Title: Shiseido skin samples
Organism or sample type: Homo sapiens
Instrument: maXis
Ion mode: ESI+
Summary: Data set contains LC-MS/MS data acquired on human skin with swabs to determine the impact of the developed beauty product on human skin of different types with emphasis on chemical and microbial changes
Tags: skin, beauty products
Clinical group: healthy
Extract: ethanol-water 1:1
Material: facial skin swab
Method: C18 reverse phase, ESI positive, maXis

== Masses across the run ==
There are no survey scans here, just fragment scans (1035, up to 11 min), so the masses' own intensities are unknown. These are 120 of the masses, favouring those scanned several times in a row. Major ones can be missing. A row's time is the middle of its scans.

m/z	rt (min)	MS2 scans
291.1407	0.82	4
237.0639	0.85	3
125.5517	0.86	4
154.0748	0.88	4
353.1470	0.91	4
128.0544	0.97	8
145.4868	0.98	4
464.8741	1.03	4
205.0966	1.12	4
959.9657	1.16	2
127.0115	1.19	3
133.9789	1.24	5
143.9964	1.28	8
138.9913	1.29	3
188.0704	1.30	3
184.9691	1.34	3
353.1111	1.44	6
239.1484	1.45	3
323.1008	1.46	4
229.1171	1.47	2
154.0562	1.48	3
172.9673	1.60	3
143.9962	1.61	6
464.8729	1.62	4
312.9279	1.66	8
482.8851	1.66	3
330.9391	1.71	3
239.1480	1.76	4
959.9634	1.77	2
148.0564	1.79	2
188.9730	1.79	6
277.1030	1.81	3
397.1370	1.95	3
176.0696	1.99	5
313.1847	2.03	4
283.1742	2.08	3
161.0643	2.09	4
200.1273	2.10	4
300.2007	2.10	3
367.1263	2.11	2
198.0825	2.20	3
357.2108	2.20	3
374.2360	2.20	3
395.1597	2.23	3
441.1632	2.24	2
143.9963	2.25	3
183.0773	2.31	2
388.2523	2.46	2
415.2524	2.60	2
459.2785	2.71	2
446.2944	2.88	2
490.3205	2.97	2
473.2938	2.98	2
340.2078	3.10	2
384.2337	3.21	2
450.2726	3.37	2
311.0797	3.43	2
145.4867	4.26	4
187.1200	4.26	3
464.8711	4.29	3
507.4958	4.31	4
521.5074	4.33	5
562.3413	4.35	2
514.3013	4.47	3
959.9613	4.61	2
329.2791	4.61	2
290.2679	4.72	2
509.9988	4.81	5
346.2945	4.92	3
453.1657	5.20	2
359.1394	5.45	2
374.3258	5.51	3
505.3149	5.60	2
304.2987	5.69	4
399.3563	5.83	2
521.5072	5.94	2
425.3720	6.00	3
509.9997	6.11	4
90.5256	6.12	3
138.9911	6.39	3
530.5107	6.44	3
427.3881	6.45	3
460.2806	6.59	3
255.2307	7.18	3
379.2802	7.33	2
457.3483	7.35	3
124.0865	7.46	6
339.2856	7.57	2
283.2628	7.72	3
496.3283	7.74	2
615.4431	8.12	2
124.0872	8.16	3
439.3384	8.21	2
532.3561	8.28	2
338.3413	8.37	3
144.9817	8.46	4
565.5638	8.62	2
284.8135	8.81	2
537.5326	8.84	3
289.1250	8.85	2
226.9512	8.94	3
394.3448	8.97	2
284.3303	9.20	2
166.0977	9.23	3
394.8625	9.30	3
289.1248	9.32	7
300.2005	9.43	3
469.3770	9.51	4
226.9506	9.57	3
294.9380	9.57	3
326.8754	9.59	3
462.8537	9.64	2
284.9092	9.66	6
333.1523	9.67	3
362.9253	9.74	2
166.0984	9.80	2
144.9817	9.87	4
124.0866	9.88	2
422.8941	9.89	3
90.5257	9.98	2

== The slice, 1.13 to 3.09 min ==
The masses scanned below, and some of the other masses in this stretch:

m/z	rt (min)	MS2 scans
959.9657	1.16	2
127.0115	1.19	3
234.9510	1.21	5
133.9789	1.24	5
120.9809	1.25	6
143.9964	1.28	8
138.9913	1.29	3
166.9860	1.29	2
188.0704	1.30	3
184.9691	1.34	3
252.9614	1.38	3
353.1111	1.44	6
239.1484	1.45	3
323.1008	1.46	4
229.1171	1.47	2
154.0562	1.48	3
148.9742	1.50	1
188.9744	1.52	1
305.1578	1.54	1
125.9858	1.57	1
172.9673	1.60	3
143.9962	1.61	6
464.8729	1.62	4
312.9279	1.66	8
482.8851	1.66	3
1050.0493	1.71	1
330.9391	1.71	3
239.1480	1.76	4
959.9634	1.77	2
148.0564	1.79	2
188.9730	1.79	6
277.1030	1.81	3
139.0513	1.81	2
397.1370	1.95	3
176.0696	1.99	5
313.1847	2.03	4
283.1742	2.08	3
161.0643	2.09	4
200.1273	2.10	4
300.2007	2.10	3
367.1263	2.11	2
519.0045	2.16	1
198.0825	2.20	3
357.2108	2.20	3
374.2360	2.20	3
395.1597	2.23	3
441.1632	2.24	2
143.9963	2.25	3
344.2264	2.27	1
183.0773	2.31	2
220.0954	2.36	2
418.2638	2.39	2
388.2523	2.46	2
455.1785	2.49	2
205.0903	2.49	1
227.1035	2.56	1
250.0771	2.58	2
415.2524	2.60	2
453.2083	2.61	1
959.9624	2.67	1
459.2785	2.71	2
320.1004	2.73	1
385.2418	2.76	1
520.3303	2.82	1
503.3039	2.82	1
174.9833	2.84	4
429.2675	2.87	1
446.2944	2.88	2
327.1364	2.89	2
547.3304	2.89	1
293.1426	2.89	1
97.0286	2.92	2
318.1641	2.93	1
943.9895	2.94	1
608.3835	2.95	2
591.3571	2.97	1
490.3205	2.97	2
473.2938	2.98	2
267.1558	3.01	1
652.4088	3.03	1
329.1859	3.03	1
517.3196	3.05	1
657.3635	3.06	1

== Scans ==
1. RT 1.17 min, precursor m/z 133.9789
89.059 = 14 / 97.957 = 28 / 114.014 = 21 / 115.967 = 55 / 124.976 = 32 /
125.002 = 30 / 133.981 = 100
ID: Reads as inorganic or metal-containing ion. Estimated probability 0.80.

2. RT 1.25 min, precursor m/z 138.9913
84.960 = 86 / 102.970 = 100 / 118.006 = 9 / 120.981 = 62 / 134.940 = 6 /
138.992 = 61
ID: Likely calcium adduct ion: CaCH7O5+. Estimated probability 0.79.

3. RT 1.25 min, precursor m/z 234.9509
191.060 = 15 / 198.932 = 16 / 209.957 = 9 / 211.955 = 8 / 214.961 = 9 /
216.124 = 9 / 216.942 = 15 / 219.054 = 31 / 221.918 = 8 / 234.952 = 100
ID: Reads as inorganic or metal-containing ion. This scan alone may not settle the call. Estimated probability 0.74.

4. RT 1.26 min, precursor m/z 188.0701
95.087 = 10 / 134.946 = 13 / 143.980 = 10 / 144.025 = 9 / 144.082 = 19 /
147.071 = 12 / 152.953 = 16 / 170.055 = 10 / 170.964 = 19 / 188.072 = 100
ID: Composition C11H10NO2+; not identified further. This scan alone may not settle the call.

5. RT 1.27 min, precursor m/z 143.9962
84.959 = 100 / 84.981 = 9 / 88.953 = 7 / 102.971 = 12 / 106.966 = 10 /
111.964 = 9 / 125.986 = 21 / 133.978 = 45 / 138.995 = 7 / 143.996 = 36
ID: Reads as inorganic or metal-containing ion. Estimated probability 0.80.

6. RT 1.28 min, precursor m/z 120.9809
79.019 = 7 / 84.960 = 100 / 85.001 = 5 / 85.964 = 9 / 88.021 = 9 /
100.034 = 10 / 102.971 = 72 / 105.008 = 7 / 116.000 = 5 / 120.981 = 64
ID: Losses from the precursor: H2O to 102.971, 2 H2O to 84.960. No formula scored well. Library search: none.

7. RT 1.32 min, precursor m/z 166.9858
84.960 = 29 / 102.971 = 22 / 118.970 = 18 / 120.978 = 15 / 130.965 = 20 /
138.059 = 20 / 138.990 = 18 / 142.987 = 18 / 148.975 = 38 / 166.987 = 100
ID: Reads as inorganic or metal-containing ion. This scan alone may not settle the call. Estimated probability 0.71.

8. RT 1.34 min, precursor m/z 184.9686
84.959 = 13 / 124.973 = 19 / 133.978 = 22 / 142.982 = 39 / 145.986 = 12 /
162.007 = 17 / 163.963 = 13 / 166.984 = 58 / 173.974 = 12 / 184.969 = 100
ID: Reads as inorganic or metal-containing ion. This scan alone may not settle the call. Estimated probability 0.75.

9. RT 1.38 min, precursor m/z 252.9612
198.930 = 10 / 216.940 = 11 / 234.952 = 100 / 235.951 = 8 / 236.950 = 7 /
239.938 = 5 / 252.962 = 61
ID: Reads as inorganic or metal-containing ion. Estimated probability 0.80.

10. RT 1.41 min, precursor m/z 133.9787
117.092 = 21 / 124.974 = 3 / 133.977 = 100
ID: Reads as inorganic or metal-containing ion. This scan alone may not settle the call. Estimated probability 0.66.

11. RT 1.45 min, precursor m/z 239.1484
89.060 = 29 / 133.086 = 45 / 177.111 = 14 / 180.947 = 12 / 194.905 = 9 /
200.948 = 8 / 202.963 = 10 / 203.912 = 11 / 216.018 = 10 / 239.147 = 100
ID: Tentative composition C10H23O6+.

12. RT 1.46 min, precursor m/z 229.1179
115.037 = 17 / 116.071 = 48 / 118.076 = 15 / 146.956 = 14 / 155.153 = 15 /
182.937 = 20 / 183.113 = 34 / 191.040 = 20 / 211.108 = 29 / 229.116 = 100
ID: Tentative composition C10H17N2O4+.

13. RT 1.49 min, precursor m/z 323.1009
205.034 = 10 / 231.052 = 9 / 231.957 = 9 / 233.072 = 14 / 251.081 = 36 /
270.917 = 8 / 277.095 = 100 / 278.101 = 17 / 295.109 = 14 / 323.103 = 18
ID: Tentative composition C18H15N2O4+. This scan alone may not settle the call. Estimated probability 0.73.
Peaks: 233.072 C15H9N2O+ (loss of C3H6O3); 251.081 C15H11N2O2+ (loss of C3H4O2); 277.095 C17H13N2O2+ (loss of CH2O2); 295.109 C17H15N2O3+ (loss of CO); 323.103 C18H15N2O4+ (precursor)

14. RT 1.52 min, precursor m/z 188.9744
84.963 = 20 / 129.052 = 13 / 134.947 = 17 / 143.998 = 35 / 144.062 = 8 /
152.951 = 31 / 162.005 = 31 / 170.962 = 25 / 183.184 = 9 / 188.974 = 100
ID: Reads as inorganic or metal-containing ion. Estimated probability 0.80.

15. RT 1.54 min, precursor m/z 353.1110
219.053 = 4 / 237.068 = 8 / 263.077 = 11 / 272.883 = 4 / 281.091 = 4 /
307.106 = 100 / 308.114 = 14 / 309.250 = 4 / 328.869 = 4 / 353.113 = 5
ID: Tentative composition C19H17N2O5+. This scan alone may not settle the call. Estimated probability 0.68.
Peaks: 237.068 C14H9N2O2+ (loss of C5H8O3); 281.091 C16H13N2O3+ (loss of C3H4O2); 307.106 C18H15N2O3+ (loss of CH2O2); 353.113 C19H17N2O5+ (precursor)

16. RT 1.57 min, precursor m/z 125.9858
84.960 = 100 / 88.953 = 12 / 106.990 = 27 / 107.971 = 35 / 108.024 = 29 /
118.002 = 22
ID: Reads as inorganic or metal-containing ion. This scan alone may not settle the call. Estimated probability 0.64.

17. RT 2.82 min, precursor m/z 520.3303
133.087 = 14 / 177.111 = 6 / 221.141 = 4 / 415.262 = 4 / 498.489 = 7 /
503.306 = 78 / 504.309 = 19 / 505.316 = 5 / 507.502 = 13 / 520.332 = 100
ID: Likely undecaethylene glycol, OCCOCCOCCOCCOCCOCCOCCOCCOCCOCCOCCO (C22H46O12, [M+NH4]+). This scan alone may not settle the call. Estimated probability 0.77.
Peaks: 133.087 C6H13O3+; 177.111 C8H17O4+; 503.306 C22H47O12+ (loss of NH3); 520.332 C22H50NO12+ (precursor)
Possible structures for C22H46O12 [M+NH4]+ (probability): undecaethylene glycol, OCCOCCOCCOCCOCCOCCOCCOCCOCCOCCOCCO (0.77); none of these (0.23)

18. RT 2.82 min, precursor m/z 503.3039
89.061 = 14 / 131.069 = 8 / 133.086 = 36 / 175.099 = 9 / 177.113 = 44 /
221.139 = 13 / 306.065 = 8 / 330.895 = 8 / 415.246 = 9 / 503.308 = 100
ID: Comes out with scan 17, and together they fit one molecule, C22H46O12, as [M+NH4]+ there and [M+H]+ here. Likely undecaethylene glycol, OCCOCCOCCOCCOCCOCCOCCOCCOCCOCCOCCO (C22H46O12, [M+H]+). Estimated probability 0.83.
Peaks: 89.061 C4H9O2+; 131.069 C6H11O3+; 133.086 C6H13O3+; 175.099 C8H15O4+; 177.113 C8H17O4+; 221.139 C10H21O5+; 503.308 C22H47O12+ (precursor)
Possible structures for C22H46O12 [M+H]+ (probability): undecaethylene glycol, OCCOCCOCCOCCOCCOCCOCCOCCOCCOCCOCCO (0.83); none of these (0.17)

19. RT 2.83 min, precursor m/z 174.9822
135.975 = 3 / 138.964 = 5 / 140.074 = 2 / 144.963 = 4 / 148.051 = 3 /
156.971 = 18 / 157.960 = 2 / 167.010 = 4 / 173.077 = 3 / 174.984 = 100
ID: Reads as inorganic or metal-containing ion. This scan alone may not settle the call. Estimated probability 0.63.

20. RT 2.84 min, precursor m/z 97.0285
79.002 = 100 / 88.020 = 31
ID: Tentative composition C5H5O2+. This scan alone may not settle the call.

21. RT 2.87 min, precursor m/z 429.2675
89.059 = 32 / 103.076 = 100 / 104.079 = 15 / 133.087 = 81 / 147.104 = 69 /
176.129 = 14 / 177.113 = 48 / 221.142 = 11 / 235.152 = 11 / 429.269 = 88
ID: Tentative composition C19H41O10+. Estimated probability 0.52.
Peaks: 89.059 C4H9O2+; 103.076 C5H11O2+; 133.087 C6H13O3+; 177.113 C8H17O4+; 235.152 C11H23O5+ (loss of C8H18O5); 429.269 C19H41O10+ (precursor)

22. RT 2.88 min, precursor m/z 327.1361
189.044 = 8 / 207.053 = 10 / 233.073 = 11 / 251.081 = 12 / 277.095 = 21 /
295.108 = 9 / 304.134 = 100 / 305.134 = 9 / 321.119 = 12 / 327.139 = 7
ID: Reads as metal adduct ion. Estimated probability 0.56.

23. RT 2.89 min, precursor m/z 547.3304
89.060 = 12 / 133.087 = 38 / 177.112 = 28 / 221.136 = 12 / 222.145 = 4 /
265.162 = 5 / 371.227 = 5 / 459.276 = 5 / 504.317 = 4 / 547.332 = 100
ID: [M+H]+ of C24H50O13; best candidate, uncertain: dodecaethylene glycol, OCCOCCOCCOCCOCCOCCOCCOCCOCCOCCOCCOCCO. Estimated probability 0.65.
Peaks: 89.060 C4H9O2+; 133.087 C6H13O3+; 177.112 C8H17O4+; 221.136 C10H21O5+; 265.162 C19H21O+; 371.227 C16H35O9+ (loss of C8H16O4); 459.276 C20H43O11+ (loss of C4H8O2); 547.332 C24H51O13+ (precursor)
Possible structures for C24H50O13 [M+H]+ (probability): dodecaethylene glycol, OCCOCCOCCOCCOCCOCCOCCOCCOCCOCCOCCOCCO (0.65); none of these (0.35)

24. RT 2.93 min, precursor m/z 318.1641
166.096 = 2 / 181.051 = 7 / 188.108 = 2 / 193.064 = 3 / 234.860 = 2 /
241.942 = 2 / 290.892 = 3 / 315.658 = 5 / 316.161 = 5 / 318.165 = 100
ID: Tentative composition C16H25NNaO4+. Another ion of the same compound would help confirm this.

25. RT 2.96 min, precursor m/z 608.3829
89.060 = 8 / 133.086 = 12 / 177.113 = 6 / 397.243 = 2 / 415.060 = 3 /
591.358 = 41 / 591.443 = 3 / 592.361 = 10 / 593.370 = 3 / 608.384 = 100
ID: [M+NH4]+ of C26H54O14; best candidate, uncertain: HO-PEG13-OH, OCCOCCOCCOCCOCCOCCOCCOCCOCCOCCOCCOCCOCCO. Estimated probability 0.64.
Peaks: 89.060 C4H9O2+; 133.086 C6H13O3+; 177.113 C8H17O4+; 591.358 C26H55O14+ (loss of NH3); 608.384 C26H58NO14+ (precursor)
Possible structures for C26H54O14 [M+NH4]+ (probability): HO-PEG13-OH, OCCOCCOCCOCCOCCOCCOCCOCCOCCOCCOCCOCCOCCO (0.64); none of these (0.36)

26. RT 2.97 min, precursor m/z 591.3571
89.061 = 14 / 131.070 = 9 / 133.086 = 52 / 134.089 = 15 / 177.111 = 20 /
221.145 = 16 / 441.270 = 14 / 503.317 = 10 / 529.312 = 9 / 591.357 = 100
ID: Appears at about the same time as scan 25, and the two masses fit one molecule, C26H54O14, as [M+NH4]+ there and [M+H]+ here. Likely HO-PEG13-OH, OCCOCCOCCOCCOCCOCCOCCOCCOCCOCCOCCOCCOCCO (C26H54O14, [M+H]+). Estimated probability 0.83.
Peaks: 89.061 C4H9O2+; 131.070 C6H11O3+; 133.086 C6H13O3+; 177.111 C8H17O4+; 441.270 C20H41O10+ (loss of C6H14O4); 591.357 C26H55O14+ (precursor)
Possible structures for C26H54O14 [M+H]+ (probability): HO-PEG13-OH, OCCOCCOCCOCCOCCOCCOCCOCCOCCOCCOCCOCCOCCO (0.83); none of these (0.17)

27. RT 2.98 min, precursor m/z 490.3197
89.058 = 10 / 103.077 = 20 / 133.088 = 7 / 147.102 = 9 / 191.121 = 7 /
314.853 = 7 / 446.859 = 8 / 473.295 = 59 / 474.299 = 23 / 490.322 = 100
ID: [M+NH4]+ of C21H44O11; best candidate, uncertain: COCCOCCOCCOCCOCCOCCOCCOCCOCCOCCO. This scan alone may not settle the call. Estimated probability 0.60.
Peaks: 89.058 C4H9O2+; 103.077 C5H11O2+; 133.088 C6H13O3+; 147.102 C7H15O3+; 473.295 C21H45O11+ (loss of NH3); 490.322 C21H48NO11+ (precursor)
Possible structures for C21H44O11 [M+NH4]+ (probability): COCCOCCOCCOCCOCCOCCOCCOCCOCCOCCO (0.60); none of these (0.40)

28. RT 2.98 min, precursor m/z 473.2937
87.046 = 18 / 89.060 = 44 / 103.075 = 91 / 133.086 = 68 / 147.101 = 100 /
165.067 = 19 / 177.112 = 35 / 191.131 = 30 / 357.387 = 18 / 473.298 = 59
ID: Appears at about the same time as scan 27, and together they fit one molecule, C21H44O11, as [M+NH4]+ there and [M+H]+ here. So this ion is probably C21H45O11+.

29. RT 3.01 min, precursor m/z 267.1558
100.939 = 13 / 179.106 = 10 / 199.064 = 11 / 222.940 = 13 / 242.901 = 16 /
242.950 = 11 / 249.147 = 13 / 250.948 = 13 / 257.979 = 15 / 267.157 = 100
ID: Tentative composition C13H24NaO4+. This scan alone may not settle the call.

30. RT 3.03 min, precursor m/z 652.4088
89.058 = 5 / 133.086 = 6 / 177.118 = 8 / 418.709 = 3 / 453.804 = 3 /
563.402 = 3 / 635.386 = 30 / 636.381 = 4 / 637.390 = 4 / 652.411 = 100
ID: Likely HO-PEG14-OH, OCCOCCOCCOCCOCCOCCOCCOCCOCCOCCOCCOCCOCCOCCO (C28H58O15, [M+NH4]+). This scan alone may not settle the call. Estimated probability 0.77.
Peaks: 89.058 C4H9O2+; 133.086 C6H13O3+; 635.386 C28H59O15+ (loss of NH3); 636.381 C27H58NO15+ (loss of CH4); 652.411 C28H62NO15+ (precursor)
Possible structures for C28H58O15 [M+NH4]+ (probability): HO-PEG14-OH, OCCOCCOCCOCCOCCOCCOCCOCCOCCOCCOCCOCCOCCOCCO (0.77); none of these (0.23)

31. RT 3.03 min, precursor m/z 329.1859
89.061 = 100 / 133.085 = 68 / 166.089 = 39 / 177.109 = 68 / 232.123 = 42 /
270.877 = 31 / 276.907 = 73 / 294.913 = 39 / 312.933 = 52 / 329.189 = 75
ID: Tentative composition C19H25N2O3+. This scan alone may not settle the call. Some main peaks are unassigned, so the spectrum may be mixed.

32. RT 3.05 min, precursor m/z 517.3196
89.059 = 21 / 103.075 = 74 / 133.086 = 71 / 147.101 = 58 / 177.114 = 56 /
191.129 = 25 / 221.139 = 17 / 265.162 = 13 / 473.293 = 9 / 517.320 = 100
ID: Likely formula C23H48O12 ([M+H]+, ion C23H49O12+). This scan alone may not settle the call. Estimated probability 0.74.
Peaks: 89.059 C4H9O2+; 103.075 C5H11O2+; 133.086 C6H13O3+; 147.101 C7H15O3+; 177.114 C8H17O4+; 191.129 C9H19O4+; 221.139 C10H21O5+; 265.162 C12H25O6+; 473.293 C21H45O11+ (loss of C2H4O); 517.320 C23H49O12+ (precursor)
Possible structures for C23H48O12 [M+H]+ (probability): COCCOCCOCCOCCOCCOCCOCCOCCOCCOCCOCCO (0.28); OCCCOCCOCCOCCOCCOCCOCCOCCOCCOCCOCCO (0.04); none of these (0.68)

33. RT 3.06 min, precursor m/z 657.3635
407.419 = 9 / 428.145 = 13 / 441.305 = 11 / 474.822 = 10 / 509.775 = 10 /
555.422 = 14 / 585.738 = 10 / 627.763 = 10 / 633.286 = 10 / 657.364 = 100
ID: Appears at about the same time as scan 30, and together they fit one molecule, C28H58O15, as [M+NH4]+ there and [M+Na]+ here. So this ion is probably C28H58NaO15+.

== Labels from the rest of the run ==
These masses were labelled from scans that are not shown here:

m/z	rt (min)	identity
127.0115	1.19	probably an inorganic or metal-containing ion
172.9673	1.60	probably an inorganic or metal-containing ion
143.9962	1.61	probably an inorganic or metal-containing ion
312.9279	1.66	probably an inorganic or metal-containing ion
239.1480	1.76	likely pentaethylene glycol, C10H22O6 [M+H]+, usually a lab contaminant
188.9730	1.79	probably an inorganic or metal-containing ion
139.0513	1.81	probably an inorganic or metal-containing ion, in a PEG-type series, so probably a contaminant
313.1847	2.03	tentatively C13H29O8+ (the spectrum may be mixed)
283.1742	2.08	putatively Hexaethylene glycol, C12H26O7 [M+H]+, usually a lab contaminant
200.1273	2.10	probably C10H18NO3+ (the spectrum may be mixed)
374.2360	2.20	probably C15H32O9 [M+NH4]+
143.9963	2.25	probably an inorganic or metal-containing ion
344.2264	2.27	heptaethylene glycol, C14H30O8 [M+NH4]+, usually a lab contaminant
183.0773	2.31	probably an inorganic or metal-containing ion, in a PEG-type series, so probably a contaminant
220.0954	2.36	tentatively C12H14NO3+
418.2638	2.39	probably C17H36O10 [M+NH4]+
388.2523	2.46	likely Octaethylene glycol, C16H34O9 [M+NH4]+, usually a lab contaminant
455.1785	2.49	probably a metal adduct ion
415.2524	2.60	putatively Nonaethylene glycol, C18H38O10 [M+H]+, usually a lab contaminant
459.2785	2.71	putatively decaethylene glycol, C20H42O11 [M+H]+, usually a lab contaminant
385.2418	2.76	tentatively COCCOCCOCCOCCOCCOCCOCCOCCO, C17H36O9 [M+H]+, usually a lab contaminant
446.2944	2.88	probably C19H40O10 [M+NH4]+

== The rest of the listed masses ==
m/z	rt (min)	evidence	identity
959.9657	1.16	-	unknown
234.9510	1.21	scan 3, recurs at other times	probably an inorganic or metal-containing ion (perhaps background, or a peak's tail)
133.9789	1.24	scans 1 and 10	probably an inorganic or metal-containing ion
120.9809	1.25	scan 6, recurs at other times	unknown (perhaps background, or a peak's tail)
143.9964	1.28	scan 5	probably an inorganic or metal-containing ion
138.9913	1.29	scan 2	probably a calcium adduct ion
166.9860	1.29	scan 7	probably an inorganic or metal-containing ion
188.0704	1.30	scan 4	probably C11H10NO2+
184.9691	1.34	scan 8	probably an inorganic or metal-containing ion
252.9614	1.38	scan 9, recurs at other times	probably an inorganic or metal-containing ion (perhaps background, or a peak's tail)
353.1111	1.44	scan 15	tentatively C19H17N2O5+
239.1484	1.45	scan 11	tentatively C10H23O6+
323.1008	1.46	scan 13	tentatively C18H15N2O4+
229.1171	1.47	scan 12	tentatively C10H17N2O4+
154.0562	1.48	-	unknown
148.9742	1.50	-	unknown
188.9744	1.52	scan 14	probably an inorganic or metal-containing ion
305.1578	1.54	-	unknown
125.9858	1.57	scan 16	probably an inorganic or metal-containing ion
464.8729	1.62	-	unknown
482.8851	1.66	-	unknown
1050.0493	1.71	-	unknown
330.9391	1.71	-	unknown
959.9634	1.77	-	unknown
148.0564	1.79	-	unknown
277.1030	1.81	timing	probably [M+K]+ of the molecule that gives 239.1480 (likely pentaethylene glycol), usually a lab contaminant
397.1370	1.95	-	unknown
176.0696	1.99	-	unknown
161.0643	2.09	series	probably an ethoxylated polymer, one of a series with steps of C2H4O
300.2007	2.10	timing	probably [M+NH4]+ of the molecule that gives 283.1742 (putatively Hexaethylene glycol), usually a lab contaminant
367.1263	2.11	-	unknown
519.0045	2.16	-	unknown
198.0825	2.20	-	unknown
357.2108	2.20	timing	probably [M+H]+ of the molecule that gives 374.2360 (C15H32O9)
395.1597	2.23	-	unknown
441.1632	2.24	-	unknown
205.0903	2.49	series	probably an ethoxylated polymer, one of a series with steps of C2H4O
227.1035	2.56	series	probably an ethoxylated polymer, one of a series with steps of C2H4O
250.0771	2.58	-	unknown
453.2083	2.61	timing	probably [M+K]+ of the molecule that gives 415.2524 (putatively Nonaethylene glycol), usually a lab contaminant
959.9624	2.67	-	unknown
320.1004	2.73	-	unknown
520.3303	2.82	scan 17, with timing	probably [M+NH4]+ of the molecule that gives 503.3039 (likely undecaethylene glycol), usually a lab contaminant
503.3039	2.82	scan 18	likely undecaethylene glycol, C22H46O12 [M+H]+, usually a lab contaminant
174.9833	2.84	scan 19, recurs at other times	probably an inorganic or metal-containing ion (perhaps background, or a peak's tail)
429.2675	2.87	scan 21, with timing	probably [M+H]+ of the molecule that gives 446.2944 (C19H40O10)
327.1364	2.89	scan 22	probably a metal adduct ion
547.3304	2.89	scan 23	tentatively dodecaethylene glycol, C24H50O13 [M+H]+, usually a lab contaminant
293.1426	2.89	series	probably an ethoxylated polymer, one of a series with steps of C2H4O
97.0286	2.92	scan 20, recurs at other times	tentatively C5H5O2+ (perhaps background, or a peak's tail)
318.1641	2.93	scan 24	tentatively C16H25NNaO4+, in a PEG-type series, so probably a contaminant
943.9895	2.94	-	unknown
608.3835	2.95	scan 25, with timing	probably [M+NH4]+ of the molecule that gives 591.3571 (likely HO-PEG13-OH), usually a lab contaminant
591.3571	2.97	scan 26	likely HO-PEG13-OH, C26H54O14 [M+H]+, usually a lab contaminant
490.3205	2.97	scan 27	tentatively COCCOCCOCCOCCOCCOCCOCCOCCOCCOCCO, C21H44O11 [M+NH4]+, usually a lab contaminant
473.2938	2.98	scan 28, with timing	probably [M+H]+ of the molecule that gives 490.3205 (tentatively COCCOCCOCCOCCOCCOCCOCCOCCOCCOCCO), usually a lab contaminant
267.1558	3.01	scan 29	tentatively C13H24NaO4+
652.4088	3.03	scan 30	likely HO-PEG14-OH, C28H58O15 [M+NH4]+, usually a lab contaminant
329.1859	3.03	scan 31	tentatively C19H25N2O3+ (the spectrum may be mixed)
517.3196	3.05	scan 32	probably C23H48O12 [M+H]+
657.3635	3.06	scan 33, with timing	probably [M+Na]+ of the molecule that gives 652.4088 (likely HO-PEG14-OH), usually a lab contaminant

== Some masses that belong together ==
- At 1.76 min, 2 masses probably come from one molecule, likely pentaethylene glycol (C10H22O6), usually a lab contaminant: 239.1480 [M+H]+ and 277.1030 [M+K]+.
- At 2.08 min, 2 masses probably come from one molecule, putatively Hexaethylene glycol (C12H26O7), usually a lab contaminant: 283.1742 [M+H]+ and 300.2007 [M+NH4]+.
- At 2.20 min, 2 masses probably come from one molecule, C15H32O9: 374.2360 [M+NH4]+ and 357.2108 [M+H]+.
- At 2.60 min, 2 masses probably come from one molecule, putatively Nonaethylene glycol (C18H38O10), usually a lab contaminant: 415.2524 [M+H]+ and 453.2083 [M+K]+.
- At 2.82 min, 2 masses probably come from one molecule, likely undecaethylene glycol (C22H46O12), usually a lab contaminant: 503.3039 [M+H]+ and 520.3303 [M+NH4]+.
- At 2.88 min, 2 masses probably come from one molecule, C19H40O10: 446.2944 [M+NH4]+ and 429.2675 [M+H]+.
- At 2.97 min, 2 masses probably come from one molecule, likely HO-PEG13-OH (C26H54O14), usually a lab contaminant: 591.3571 [M+H]+ and 608.3835 [M+NH4]+.
- At 2.97 min, 2 masses probably come from one molecule, tentatively COCCOCCOCCOCCOCCOCCOCCOCCOCCOCCO (C21H44O11), usually a lab contaminant: 490.3205 [M+NH4]+ and 473.2938 [M+H]+.
- At 3.03 min, 2 masses probably come from one molecule, likely HO-PEG14-OH (C28H58O15), usually a lab contaminant: 652.4088 [M+NH4]+ and 657.3635 [M+Na]+.